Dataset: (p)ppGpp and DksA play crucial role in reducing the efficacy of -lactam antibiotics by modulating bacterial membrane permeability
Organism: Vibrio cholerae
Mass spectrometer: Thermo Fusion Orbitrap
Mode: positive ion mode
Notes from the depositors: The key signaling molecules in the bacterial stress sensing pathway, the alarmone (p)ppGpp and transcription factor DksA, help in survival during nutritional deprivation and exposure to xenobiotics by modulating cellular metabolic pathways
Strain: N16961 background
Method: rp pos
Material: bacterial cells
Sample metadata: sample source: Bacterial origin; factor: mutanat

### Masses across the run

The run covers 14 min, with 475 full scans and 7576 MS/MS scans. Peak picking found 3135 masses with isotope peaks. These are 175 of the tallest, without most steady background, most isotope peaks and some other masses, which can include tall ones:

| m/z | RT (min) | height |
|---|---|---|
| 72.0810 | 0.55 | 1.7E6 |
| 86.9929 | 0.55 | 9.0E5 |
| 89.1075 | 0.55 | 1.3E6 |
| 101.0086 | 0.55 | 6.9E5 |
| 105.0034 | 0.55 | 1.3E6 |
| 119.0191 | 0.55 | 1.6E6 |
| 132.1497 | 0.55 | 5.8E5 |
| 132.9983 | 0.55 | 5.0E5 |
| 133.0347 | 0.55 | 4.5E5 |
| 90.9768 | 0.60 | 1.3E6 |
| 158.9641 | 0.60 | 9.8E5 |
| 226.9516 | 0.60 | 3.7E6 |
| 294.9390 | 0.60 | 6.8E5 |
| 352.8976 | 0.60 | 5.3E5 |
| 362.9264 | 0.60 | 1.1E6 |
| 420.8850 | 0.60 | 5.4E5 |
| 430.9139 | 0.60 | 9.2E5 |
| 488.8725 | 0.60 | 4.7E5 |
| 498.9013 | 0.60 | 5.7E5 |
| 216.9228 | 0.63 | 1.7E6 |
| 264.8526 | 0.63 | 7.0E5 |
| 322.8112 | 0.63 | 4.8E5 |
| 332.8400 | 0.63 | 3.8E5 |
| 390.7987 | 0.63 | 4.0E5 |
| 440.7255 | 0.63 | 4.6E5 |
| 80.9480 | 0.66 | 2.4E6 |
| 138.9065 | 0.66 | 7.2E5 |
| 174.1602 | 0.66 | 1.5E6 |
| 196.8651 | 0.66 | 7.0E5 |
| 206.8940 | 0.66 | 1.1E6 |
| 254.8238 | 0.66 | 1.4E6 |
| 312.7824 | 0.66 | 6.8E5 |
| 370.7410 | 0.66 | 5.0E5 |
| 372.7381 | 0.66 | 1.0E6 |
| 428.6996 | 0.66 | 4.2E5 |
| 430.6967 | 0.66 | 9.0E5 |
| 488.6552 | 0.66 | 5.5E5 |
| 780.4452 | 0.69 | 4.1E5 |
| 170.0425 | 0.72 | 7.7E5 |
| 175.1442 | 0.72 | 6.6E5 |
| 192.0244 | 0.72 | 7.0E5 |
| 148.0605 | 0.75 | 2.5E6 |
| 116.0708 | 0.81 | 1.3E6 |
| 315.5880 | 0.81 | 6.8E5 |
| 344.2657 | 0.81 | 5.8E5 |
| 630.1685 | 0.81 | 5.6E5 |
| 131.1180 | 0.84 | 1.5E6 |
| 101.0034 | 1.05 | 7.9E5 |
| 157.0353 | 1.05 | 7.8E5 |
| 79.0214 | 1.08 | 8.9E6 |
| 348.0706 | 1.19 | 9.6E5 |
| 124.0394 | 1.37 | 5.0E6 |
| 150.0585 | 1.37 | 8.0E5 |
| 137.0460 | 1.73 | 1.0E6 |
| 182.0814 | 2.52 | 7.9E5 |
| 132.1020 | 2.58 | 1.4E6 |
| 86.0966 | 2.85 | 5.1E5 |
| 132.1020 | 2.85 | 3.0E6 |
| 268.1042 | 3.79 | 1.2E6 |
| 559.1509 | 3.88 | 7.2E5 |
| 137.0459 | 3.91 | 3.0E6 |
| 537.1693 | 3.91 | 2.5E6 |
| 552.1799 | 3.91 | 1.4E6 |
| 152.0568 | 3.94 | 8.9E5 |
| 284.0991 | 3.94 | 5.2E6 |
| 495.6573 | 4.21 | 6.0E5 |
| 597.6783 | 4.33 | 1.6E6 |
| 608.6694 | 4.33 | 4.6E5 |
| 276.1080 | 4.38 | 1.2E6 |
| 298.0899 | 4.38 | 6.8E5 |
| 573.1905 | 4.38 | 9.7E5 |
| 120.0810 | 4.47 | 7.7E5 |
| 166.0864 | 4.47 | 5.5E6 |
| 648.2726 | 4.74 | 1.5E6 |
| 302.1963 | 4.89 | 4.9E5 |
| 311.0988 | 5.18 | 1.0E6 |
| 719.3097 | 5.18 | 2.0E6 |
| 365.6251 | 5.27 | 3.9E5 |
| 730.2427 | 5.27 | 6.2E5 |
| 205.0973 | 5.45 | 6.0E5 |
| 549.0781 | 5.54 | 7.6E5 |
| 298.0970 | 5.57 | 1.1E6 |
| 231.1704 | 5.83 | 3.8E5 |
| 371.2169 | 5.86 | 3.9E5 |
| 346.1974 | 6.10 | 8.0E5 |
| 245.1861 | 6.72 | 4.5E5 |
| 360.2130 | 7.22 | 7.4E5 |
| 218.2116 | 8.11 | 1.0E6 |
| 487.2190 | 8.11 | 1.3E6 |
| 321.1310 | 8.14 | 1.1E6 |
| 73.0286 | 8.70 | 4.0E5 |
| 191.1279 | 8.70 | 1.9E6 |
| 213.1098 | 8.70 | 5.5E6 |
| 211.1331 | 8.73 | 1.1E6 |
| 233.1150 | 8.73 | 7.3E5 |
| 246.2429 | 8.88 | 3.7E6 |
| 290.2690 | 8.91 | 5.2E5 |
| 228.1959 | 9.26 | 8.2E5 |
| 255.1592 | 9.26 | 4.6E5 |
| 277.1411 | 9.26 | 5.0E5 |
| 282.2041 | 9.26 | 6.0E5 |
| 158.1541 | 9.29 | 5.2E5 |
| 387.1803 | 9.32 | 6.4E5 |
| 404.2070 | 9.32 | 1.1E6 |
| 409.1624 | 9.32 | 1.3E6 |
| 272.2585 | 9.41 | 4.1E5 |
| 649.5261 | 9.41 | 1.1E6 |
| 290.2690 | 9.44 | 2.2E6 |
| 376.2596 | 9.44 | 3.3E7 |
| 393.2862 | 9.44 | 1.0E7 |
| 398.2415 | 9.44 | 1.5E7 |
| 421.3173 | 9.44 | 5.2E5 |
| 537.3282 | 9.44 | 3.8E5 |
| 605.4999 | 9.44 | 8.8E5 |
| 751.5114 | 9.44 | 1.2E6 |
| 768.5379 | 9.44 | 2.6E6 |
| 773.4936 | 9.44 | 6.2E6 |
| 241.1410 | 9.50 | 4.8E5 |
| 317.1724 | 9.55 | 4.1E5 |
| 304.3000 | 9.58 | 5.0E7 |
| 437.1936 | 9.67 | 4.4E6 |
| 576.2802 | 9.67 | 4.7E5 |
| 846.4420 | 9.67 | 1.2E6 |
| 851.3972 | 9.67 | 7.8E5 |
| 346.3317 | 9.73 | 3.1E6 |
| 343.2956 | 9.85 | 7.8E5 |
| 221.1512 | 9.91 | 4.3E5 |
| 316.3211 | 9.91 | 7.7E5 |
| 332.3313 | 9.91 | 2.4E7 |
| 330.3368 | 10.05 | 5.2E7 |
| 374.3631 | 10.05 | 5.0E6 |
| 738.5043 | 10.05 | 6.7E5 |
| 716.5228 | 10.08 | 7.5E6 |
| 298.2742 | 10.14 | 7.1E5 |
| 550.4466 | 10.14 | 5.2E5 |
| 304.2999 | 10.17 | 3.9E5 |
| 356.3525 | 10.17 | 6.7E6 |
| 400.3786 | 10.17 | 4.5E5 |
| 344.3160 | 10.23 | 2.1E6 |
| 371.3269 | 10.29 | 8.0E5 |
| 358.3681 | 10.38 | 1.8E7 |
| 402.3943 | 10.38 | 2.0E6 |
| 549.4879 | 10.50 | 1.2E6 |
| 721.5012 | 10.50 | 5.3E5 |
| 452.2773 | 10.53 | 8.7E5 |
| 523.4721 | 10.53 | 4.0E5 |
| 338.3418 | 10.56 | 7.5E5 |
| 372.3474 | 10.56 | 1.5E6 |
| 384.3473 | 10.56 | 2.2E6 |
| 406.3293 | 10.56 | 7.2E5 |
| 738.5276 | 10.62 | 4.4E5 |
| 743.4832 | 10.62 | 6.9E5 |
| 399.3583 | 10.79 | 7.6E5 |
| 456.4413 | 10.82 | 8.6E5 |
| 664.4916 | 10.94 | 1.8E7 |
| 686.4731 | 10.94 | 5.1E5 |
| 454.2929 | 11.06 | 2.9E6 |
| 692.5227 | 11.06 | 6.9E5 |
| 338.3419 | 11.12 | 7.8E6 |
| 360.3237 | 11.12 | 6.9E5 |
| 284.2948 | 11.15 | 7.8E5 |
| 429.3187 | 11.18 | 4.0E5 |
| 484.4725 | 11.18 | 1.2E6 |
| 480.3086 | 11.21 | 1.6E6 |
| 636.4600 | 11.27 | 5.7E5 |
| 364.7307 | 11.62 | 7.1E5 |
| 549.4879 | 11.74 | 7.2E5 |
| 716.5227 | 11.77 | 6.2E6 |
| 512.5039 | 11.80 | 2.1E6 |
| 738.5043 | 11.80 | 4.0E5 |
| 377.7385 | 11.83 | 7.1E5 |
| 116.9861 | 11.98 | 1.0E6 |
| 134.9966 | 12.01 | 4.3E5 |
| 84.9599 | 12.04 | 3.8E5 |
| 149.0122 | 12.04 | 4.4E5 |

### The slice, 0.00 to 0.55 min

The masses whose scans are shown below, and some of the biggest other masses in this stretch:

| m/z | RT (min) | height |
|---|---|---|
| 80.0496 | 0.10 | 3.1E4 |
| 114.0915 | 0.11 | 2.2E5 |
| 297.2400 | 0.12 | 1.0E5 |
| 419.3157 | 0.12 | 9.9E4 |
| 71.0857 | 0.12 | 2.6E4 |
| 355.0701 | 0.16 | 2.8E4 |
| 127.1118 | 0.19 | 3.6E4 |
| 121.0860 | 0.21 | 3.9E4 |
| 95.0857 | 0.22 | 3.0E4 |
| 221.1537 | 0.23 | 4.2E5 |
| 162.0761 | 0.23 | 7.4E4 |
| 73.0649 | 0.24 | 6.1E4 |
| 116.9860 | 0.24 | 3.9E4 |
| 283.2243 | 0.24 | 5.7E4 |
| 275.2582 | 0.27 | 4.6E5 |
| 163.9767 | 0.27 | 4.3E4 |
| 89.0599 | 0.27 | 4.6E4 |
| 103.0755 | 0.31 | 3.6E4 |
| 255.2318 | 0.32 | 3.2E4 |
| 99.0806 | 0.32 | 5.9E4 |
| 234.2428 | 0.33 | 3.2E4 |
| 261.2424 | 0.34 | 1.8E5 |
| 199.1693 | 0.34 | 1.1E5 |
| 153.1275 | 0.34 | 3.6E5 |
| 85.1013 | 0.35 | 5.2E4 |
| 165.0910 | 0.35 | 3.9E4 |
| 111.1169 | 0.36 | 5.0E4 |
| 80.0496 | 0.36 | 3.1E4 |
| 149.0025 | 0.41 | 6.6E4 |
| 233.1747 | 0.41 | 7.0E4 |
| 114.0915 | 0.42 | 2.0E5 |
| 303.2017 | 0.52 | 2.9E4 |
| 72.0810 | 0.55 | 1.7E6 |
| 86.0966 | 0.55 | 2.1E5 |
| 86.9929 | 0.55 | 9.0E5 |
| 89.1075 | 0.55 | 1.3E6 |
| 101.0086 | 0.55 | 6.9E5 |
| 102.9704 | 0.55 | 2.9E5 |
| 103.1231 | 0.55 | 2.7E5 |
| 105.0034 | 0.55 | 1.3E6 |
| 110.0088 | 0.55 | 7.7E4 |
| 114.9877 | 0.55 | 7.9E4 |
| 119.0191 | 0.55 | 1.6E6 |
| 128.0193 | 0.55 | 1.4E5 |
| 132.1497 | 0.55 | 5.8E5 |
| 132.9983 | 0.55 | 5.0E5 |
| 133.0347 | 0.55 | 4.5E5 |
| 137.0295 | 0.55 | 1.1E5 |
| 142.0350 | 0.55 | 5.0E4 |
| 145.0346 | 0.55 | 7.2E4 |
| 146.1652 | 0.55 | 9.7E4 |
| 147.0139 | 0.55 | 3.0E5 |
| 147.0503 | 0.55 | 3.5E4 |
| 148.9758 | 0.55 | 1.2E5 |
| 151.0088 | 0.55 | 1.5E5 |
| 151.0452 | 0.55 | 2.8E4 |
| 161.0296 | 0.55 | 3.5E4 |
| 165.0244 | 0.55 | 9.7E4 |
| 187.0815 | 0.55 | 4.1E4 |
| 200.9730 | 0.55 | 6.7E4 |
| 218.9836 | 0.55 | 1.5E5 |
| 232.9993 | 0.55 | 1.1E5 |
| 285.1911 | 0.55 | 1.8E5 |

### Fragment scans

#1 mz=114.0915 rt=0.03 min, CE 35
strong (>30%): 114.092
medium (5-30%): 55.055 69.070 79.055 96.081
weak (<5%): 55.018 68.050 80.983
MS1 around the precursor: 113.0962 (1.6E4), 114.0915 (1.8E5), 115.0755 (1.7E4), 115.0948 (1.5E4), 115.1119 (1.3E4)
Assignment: Ion formula C6H12NO+; adduct and structure open. Confidence 1.00.
Fragment ions: 55.018: C3H3O+ (loss of C3H9N) | 55.055: C4H7+ (loss of C2H5NO) | 68.050: C4H6N+ (loss of C2H6O) | 69.070: C5H9+ (loss of CH3NO) | 79.055: C6H7+ (loss of H2O + NH3) | 96.081: C6H10N+ (loss of H2O) | 114.092: precursor

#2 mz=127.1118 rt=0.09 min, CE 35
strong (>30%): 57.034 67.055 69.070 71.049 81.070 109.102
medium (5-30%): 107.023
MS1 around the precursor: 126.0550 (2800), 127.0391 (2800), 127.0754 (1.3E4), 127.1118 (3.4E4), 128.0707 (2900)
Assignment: Ion C8H15O+, likely [M+H]+ of C8H14O; structure open. Confidence 0.92.
Fragment ions: 57.034: C3H5O+ (loss of C5H10) | 67.055: C5H7+ (loss of C3H8O) | 69.070: C5H9+ (loss of C3H6O) | 71.049: C4H7O+ (loss of C4H8) | 81.070: C6H9+ (loss of C2H6O) | 109.102: C8H13+ (loss of H2O)

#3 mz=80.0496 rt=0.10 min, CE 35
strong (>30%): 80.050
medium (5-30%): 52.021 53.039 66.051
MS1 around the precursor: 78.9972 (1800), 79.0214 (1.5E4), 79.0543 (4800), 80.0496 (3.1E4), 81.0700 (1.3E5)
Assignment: Ion formula C5H6N+; adduct and structure open.

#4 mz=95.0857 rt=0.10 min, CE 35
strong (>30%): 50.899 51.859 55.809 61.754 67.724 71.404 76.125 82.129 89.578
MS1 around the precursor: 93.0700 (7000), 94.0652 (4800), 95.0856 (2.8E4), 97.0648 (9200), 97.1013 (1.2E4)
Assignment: Ion formula C7H11+; adduct and structure open. This scan alone may not settle the call. Much of the strong signal is not assigned to this ion.

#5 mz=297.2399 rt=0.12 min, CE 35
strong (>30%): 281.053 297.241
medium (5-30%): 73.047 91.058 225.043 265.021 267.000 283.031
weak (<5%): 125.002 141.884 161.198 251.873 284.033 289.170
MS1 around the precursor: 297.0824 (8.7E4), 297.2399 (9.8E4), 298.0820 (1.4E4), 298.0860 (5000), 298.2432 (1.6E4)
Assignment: Ion formula C16H34NaO3+; adduct and structure open. This ion alone may not settle the call. Much of the strong signal is not assigned to this ion.

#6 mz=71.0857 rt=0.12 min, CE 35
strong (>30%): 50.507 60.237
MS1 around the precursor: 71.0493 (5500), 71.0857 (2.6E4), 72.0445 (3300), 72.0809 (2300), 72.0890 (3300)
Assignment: Ion formula C5H11+; adduct and structure open. May be an in-source fragment. Much of the strong signal is not assigned to this ion.

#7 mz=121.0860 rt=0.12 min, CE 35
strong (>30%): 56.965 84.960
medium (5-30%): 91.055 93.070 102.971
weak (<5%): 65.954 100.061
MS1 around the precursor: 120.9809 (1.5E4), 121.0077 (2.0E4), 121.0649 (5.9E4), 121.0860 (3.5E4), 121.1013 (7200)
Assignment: Ion formula C5H13O3+; adduct and structure open. This ion alone may not settle the call. Much of the strong signal is not assigned to this ion. The spectrum may be mixed.

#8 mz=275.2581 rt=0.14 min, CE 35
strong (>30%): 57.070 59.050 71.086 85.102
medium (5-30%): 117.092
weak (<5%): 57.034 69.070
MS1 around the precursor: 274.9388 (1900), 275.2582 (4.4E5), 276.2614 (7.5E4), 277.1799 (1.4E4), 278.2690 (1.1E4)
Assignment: Ion C16H35O3+, likely [M+H]+ of C16H34O3; structure open. Confidence 0.99.
Fragment ions: 57.070: C4H9+ | 59.050: C3H7O+ | 71.086: C5H11+ | 85.102: C6H13+ | 117.092: C6H13O2+
Candidates for C16H34O3 [M+H]+, with the chance of each: 1-(1-decoxypropan-2-yloxy)propan-2-ol, CCCCCCCCCCOCC(C)OCC(C)O (0.11) | CC(C)CCCC(C)CCOCC(C)OCC(C)O (in silico) (0.08) | none of these (0.81)

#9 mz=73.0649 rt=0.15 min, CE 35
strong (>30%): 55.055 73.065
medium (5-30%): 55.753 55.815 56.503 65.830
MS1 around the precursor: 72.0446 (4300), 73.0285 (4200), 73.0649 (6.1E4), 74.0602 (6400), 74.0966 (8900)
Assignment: Ion formula C4H9O+; adduct and structure open. This scan alone may not settle the call. Confidence 0.98.
Fragment ions: 55.055: C4H7+ (loss of H2O) | 73.065: precursor
Candidates for C4H8O [M+H]+, with the chance of each: 2-methylpropanal, CC(C)C=O (0.13) | Butanone, CCC(C)=O (0.07) | Butanal, CCCC=O (0.03) | none of these (0.77)

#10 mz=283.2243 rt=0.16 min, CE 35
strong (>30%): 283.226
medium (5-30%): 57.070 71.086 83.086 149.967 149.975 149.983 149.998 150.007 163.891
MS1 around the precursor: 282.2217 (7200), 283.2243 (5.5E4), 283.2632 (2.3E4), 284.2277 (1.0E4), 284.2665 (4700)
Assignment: Ion formula C15H32NaO3+; adduct and structure open. This ion alone may not settle the call.

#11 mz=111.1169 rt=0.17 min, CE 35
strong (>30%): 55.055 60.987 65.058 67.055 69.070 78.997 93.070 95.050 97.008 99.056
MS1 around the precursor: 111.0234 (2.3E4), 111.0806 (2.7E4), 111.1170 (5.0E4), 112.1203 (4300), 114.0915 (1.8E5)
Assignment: Ion formula C8H15+; adduct and structure open. Much of the strong signal is not assigned to this ion. The spectrum may be mixed.

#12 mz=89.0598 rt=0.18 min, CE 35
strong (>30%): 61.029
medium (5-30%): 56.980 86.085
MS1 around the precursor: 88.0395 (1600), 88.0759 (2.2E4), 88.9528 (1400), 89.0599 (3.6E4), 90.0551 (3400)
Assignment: Ion C4H9O2+, likely [M+H]+ of C4H8O2; structure open. Confidence 0.77.
Fragment ions: 61.029: C2H5O2+ (loss of C2H4)
Candidates for C4H8O2 [M+H]+, with the chance of each: Ethyl acetate, CCOC(C)=O (0.36) | Isopropyl formate, CC(C)OC=O (0.07) | 1,3-Dioxane, C1COCOC1 (0.04) | none of these (0.53)

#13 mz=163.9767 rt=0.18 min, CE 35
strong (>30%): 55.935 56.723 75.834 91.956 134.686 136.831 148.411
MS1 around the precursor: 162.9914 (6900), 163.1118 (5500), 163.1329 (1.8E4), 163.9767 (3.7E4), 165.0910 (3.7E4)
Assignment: Probably not a sample metabolite as such: iron adduct ion, FeC3H8O4+. This scan alone may not settle the call. Confidence 0.89.

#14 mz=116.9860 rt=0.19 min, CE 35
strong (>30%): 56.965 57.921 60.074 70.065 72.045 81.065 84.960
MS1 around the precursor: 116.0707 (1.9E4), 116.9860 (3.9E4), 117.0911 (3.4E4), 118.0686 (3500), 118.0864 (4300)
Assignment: Reads as inorganic or metal-containing ion. This scan alone may not settle the call. Confidence 0.78.

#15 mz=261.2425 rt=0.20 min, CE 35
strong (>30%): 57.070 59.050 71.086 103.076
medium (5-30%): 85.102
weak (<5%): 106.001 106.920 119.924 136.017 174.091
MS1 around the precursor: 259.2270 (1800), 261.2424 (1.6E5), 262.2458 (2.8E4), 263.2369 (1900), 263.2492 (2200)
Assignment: Ion C15H33O3+, likely [M+H]+ of C15H32O3; structure open. Confidence 0.97. Class: Organooxygen compounds.
Fragment ions: 57.070: C4H9+ | 59.050: C3H7O+ | 71.086: C5H11+ | 85.102: C6H13+ | 103.076: C5H11O2+
Candidates for C15H32O3 [M+H]+, with the chance of each: 1-[2-(2-methoxyethoxy)ethoxy]decane, CCCCCCCCCCOCCOCCOC (0.45) | none of these (0.55)

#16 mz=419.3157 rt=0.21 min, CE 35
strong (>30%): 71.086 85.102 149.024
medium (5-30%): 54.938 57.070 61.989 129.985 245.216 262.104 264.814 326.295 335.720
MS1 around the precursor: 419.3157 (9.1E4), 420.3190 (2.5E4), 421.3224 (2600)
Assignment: Tentative formulas, best first: C26H43O4+, score 0.85. If right, neutral C26H42O4, [M+H]+. Assuming C26H43O4+: fragment formulas: 149.024 C8H5O3+, 85.102 C6H13+, 71.086 C5H11+, 57.070 C4H9+.

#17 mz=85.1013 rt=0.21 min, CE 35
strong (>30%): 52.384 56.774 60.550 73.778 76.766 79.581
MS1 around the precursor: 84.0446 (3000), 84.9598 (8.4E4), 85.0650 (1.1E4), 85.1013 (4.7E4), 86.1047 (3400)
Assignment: Ion formula probably C6H13+. This scan alone may not settle the call. Much of the strong signal is not assigned to this ion. The spectrum may be mixed.

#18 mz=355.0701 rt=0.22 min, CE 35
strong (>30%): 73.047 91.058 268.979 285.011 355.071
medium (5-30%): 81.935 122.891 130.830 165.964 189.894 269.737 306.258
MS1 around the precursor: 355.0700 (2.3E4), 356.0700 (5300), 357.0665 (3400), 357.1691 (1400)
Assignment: Reads as siloxane background ion. Confidence 0.95.

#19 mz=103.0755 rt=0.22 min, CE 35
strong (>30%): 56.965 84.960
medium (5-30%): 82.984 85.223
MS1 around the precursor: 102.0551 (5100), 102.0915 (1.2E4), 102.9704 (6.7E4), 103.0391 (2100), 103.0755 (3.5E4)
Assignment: Ion C5H11O2+, likely [M+H]+ of C5H10O2; structure open. Much of the strong signal is not assigned to this ion. The spectrum may be mixed.

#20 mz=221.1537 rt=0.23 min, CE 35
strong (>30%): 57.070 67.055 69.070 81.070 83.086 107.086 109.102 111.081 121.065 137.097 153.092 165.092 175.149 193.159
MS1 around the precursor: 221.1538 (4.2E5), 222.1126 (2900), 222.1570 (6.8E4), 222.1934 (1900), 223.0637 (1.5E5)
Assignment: Ion formula C14H21O2+; adduct and structure open. Confidence 1.00.
Fragment ions: 57.070: C4H9+ | 67.055: C5H7+ | 69.070: C5H9+ | 81.070: C6H9+ | 83.086: C6H11+ | 107.086: C8H11+ | 109.102: C8H13+ | 111.081: C7H11O+ | 121.065: C8H9O+ | 137.097: C9H13O+ (loss of C5H8O) | 153.092: C9H13O2+ (loss of C5H8) | 165.092: C10H13O2+ (loss of C4H8) | 175.149: C13H19+ (loss of CH2O2) | 193.159: C13H21O+ (loss of CO)

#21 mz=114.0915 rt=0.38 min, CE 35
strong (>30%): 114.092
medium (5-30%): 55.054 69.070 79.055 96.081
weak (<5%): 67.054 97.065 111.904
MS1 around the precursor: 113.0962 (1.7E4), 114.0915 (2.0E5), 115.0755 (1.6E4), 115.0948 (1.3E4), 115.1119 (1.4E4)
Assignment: Ion formula C6H12NO+; adduct and structure open. Confidence 1.00.
Fragment ions: 55.054: C4H7+ (loss of C2H5NO) | 67.054: C5H7+ (loss of CH5NO) | 69.070: C5H9+ (loss of CH3NO) | 79.055: C6H7+ (loss of H2O + NH3) | 96.081: C6H10N+ (loss of H2O) | 97.065: C6H9O+ (loss of NH3) | 114.092: precursor

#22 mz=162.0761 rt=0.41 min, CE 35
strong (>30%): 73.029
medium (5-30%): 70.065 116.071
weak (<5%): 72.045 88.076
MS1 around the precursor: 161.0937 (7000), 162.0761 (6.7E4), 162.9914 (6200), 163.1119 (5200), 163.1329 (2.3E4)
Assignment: Ion formula C6H12NO4+; adduct and structure open. Confidence 0.99.
Fragment ions: 70.065: C4H8N+ (loss of C2H4O4) | 73.029: C3H5O2+ (loss of C3H7NO2) | 116.071: C5H10NO2+ (loss of CH2O2)

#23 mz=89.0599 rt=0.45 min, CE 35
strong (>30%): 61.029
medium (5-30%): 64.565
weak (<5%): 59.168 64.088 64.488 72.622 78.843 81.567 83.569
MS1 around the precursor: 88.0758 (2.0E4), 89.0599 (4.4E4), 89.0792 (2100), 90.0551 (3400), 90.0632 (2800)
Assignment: Ion formula C4H9O2+; adduct and structure open. This scan alone may not settle the call. Confidence 0.98.
Fragment ions: 61.029: C2H5O2+ (loss of C2H4)
Candidates for C4H8O2 [M+H]+, with the chance of each: Ethyl acetate, CCOC(C)=O (0.24) | Isopropyl formate, CC(C)OC=O (0.05) | none of these (0.71)

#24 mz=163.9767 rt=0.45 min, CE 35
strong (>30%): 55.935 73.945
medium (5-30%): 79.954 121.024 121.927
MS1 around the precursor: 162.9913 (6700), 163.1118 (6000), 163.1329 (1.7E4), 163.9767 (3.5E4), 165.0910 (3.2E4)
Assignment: Reads as inorganic or metal-containing ion. Confidence 0.65.

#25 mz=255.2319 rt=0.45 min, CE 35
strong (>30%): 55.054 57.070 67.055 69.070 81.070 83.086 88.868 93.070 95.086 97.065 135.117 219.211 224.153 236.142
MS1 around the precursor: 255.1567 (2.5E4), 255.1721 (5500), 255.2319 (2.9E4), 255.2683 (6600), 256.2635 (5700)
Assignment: Ion C16H31O2+, likely [M+H]+ of C16H30O2; structure open. Confidence 0.82. The spectrum may be mixed.
Fragment ions: 55.054: C4H7+ | 57.070: C4H9+ | 67.055: C5H7+ | 69.070: C5H9+ | 81.070: C6H9+ | 83.086: C6H11+ | 93.070: C7H9+ | 95.086: C7H11+ | 97.065: C6H9O+ | 135.117: C10H15+ | 219.211: C16H27+ (loss of 2 H2O)

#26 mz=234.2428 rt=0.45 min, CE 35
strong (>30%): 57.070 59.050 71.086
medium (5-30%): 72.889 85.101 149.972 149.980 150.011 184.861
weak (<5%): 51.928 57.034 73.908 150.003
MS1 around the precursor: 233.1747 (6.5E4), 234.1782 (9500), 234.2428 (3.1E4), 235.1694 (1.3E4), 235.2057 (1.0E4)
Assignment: Ion C13H32NO2+, likely [M+NH4]+ of C13H28O2; structure open. Confidence 0.90. Class: Organooxygen compounds.
Fragment ions: 57.034: C3H5O+ | 57.070: C4H9+ | 59.050: C3H7O+ | 71.086: C5H11+ | 85.101: C6H13+

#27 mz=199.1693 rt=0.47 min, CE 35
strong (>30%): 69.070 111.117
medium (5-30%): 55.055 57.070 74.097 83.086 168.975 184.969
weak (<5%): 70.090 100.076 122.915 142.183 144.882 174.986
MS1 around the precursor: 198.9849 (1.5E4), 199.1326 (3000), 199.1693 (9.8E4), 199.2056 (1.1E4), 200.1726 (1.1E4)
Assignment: Ion C12H23O2+, likely [M+H]+ of C12H22O2; structure open. Confidence 0.87.
Fragment ions: 55.055: C4H7+ | 57.070: C4H9+ | 69.070: C5H9+ | 83.086: C6H11+ | 111.117: C8H15+ (loss of C4H8O2)

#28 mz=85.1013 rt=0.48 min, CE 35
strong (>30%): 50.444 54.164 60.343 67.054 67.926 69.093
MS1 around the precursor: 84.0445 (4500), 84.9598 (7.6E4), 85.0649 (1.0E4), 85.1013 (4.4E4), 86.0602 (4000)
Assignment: Ion formula probably C6H13+. Much of the strong signal is not assigned to this ion. The spectrum may be mixed.

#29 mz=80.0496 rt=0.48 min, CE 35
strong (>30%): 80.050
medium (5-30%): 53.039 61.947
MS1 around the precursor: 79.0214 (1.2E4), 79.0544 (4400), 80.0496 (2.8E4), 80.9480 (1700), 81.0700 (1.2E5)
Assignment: Ion formula C5H6N+; adduct and structure open. This scan alone may not settle the call. Confidence 0.97.
Fragment ions: 53.039: C4H5+ (loss of HCN) | 80.050: precursor

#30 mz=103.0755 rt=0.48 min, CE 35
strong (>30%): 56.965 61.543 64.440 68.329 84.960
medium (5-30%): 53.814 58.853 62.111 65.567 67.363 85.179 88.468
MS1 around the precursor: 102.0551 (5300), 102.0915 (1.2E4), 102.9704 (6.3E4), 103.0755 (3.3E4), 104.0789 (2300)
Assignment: Ion formula C5H11O2+; adduct and structure open. This scan alone may not settle the call. Much of the strong signal is not assigned to this ion. The spectrum may be mixed.

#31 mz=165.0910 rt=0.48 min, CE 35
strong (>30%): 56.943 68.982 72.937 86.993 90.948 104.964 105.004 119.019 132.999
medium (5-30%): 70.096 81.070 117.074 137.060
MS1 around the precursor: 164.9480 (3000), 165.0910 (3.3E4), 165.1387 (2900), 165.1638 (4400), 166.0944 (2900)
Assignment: Ion formula C10H13O2+; adduct and structure open. May be an in-source fragment. Much of the strong signal is not assigned to this ion.

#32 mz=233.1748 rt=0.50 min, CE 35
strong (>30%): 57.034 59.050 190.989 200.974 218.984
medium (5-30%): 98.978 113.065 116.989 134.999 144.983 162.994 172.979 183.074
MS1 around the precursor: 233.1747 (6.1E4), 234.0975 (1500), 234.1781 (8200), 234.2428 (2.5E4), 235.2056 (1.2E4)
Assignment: Ion formula probably C12H25O4+. This scan alone may not settle the call. Much of the strong signal is not assigned to this ion.

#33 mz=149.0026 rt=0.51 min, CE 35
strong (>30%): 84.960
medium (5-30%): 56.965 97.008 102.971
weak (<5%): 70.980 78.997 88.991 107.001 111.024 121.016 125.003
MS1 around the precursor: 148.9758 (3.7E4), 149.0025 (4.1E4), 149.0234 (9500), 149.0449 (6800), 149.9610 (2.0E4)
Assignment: Reads as inorganic or metal-containing ion. Confidence 0.80. The spectrum may be mixed.

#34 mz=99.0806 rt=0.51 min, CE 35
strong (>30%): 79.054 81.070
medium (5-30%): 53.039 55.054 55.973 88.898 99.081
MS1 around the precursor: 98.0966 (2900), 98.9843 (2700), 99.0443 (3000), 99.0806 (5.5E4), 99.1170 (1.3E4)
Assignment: Ion C6H11O+, likely [M+H]+ of C6H10O; structure open. Confidence 0.77.
Fragment ions: 53.039: C4H5+ (loss of C2H6O) | 55.054: C4H7+ (loss of C2H4O) | 81.070: C6H9+ (loss of H2O) | 99.081: precursor
Candidates for C6H10O [M+H]+, with the chance of each: Cyclohexanone, O=C1CCCCC1 (0.21) | 3-methylcyclopentanone, CC1CCC(=O)C1 (0.08) | 4-hexen-3-one, CC=CC(=O)CC (0.07) | none of these (0.64)

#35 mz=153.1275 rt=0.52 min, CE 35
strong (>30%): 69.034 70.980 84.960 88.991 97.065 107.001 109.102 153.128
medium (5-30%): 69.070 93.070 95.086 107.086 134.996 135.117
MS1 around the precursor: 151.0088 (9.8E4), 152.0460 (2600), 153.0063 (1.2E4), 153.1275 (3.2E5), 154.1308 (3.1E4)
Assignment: Ion C10H17O+, likely [M+H]+ of C10H16O; structure open.

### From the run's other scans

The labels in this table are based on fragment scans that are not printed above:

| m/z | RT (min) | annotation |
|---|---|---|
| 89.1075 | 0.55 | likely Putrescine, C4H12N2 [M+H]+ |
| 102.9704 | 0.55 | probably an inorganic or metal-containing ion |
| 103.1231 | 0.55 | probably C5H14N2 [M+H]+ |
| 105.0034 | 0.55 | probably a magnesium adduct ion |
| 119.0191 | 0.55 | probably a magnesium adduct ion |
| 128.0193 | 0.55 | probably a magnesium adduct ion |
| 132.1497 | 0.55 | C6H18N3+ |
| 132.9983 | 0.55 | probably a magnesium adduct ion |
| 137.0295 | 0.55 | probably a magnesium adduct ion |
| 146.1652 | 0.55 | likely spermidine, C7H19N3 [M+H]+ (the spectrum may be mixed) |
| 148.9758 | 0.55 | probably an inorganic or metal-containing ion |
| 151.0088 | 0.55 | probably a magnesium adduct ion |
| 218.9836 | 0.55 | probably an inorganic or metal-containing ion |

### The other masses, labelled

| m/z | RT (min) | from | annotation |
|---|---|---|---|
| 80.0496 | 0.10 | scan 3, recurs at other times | probably C5H6N+ (perhaps background, or a peak's tail) |
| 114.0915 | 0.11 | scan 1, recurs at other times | C6H12NO+ (perhaps background, or a peak's tail) |
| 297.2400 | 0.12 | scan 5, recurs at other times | probably C16H34NaO3+ (the spectrum may be mixed) (perhaps background, or a peak's tail) |
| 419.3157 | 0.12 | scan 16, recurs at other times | not assigned (perhaps background, or a peak's tail) |
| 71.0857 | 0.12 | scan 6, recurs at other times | probably C5H11+ (the spectrum may be mixed) (perhaps background, or a peak's tail) |
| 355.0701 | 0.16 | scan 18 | probably a siloxane background ion |
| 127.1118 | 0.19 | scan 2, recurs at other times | probably C8H14O [M+H]+ (perhaps background, or a peak's tail) |
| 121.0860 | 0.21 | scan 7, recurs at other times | probably C5H13O3+ (the spectrum may be mixed) (perhaps background, or a peak's tail) |
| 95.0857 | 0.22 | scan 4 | probably C7H11+ (the spectrum may be mixed) |
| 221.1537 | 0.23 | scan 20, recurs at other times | C14H21O2+ (perhaps background, or a peak's tail) |
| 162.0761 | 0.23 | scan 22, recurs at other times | C6H12NO4+ (perhaps background, or a peak's tail) |
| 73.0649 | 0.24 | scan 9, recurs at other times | probably C4H9O+ (perhaps background, or a peak's tail) |
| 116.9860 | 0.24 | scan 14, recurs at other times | probably an inorganic or metal-containing ion (perhaps background, or a peak's tail) |
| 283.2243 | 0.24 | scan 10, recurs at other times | probably C15H32NaO3+ (perhaps background, or a peak's tail) |
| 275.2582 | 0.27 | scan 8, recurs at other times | probably C16H34O3 [M+H]+ (perhaps background, or a peak's tail) |
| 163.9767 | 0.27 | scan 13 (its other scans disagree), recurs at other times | probably an iron adduct ion (perhaps background, or a peak's tail) |
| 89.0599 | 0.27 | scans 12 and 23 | probably C4H8O2 [M+H]+ |
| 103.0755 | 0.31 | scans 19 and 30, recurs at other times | probably C5H10O2 [M+H]+ (the spectrum may be mixed) (perhaps background, or a peak's tail) |
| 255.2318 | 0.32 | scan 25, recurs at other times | probably C16H30O2 [M+H]+ (the spectrum may be mixed) (perhaps background, or a peak's tail) |
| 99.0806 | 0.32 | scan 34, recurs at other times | probably C6H10O [M+H]+ (perhaps background, or a peak's tail) |
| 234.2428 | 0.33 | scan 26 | probably C13H28O2 [M+NH4]+ |
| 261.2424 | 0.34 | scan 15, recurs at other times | probably C15H32O3 [M+H]+ (perhaps background, or a peak's tail) |
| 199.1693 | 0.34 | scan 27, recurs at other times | probably C12H22O2 [M+H]+ (perhaps background, or a peak's tail) |
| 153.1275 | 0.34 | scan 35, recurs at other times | probably C10H16O [M+H]+ (perhaps background, or a peak's tail) |
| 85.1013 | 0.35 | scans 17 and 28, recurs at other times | tentatively C6H13+ (the spectrum may be mixed) (perhaps background, or a peak's tail) |
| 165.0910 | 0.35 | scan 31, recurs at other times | probably C10H13O2+ (the spectrum may be mixed) (perhaps background, or a peak's tail) |
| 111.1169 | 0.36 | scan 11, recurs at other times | probably C8H15+ (the spectrum may be mixed) (perhaps background, or a peak's tail) |
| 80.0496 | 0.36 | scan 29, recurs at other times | probably C5H6N+ (perhaps background, or a peak's tail) |
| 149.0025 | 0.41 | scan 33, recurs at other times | probably an inorganic or metal-containing ion (perhaps background, or a peak's tail) |
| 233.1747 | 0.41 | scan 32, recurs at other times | tentatively C12H25O4+ (the spectrum may be mixed) (perhaps background, or a peak's tail) |
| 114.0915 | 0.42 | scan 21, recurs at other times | C6H12NO+ (perhaps background, or a peak's tail) |
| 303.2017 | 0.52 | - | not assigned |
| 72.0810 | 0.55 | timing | probably [M+H-NH3]+ of the molecule that gives 89.1075 (likely Putrescine) |
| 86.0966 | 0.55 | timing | probably [M+H-NH3]+ of the molecule that gives 103.1231 (C5H14N2) |
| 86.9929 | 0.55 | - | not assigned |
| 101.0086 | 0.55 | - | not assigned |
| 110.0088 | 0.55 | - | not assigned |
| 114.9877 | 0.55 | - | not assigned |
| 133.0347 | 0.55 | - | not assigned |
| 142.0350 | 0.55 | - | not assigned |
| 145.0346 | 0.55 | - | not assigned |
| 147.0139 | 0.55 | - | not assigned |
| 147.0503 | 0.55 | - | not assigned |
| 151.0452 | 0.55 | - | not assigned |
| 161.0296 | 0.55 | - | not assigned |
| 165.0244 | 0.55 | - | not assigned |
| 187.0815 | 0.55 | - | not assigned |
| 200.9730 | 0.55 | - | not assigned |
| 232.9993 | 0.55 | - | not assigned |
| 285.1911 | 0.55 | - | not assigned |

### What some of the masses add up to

- At 0.55 min, 2 masses probably come from one molecule, likely Putrescine (C4H12N2): 89.1075 [M+H]+ and 72.0810 [M+H-NH3]+.
- At 0.55 min, 2 masses probably come from one molecule, C5H14N2: 103.1231 [M+H]+ and 86.0966 [M+H-NH3]+.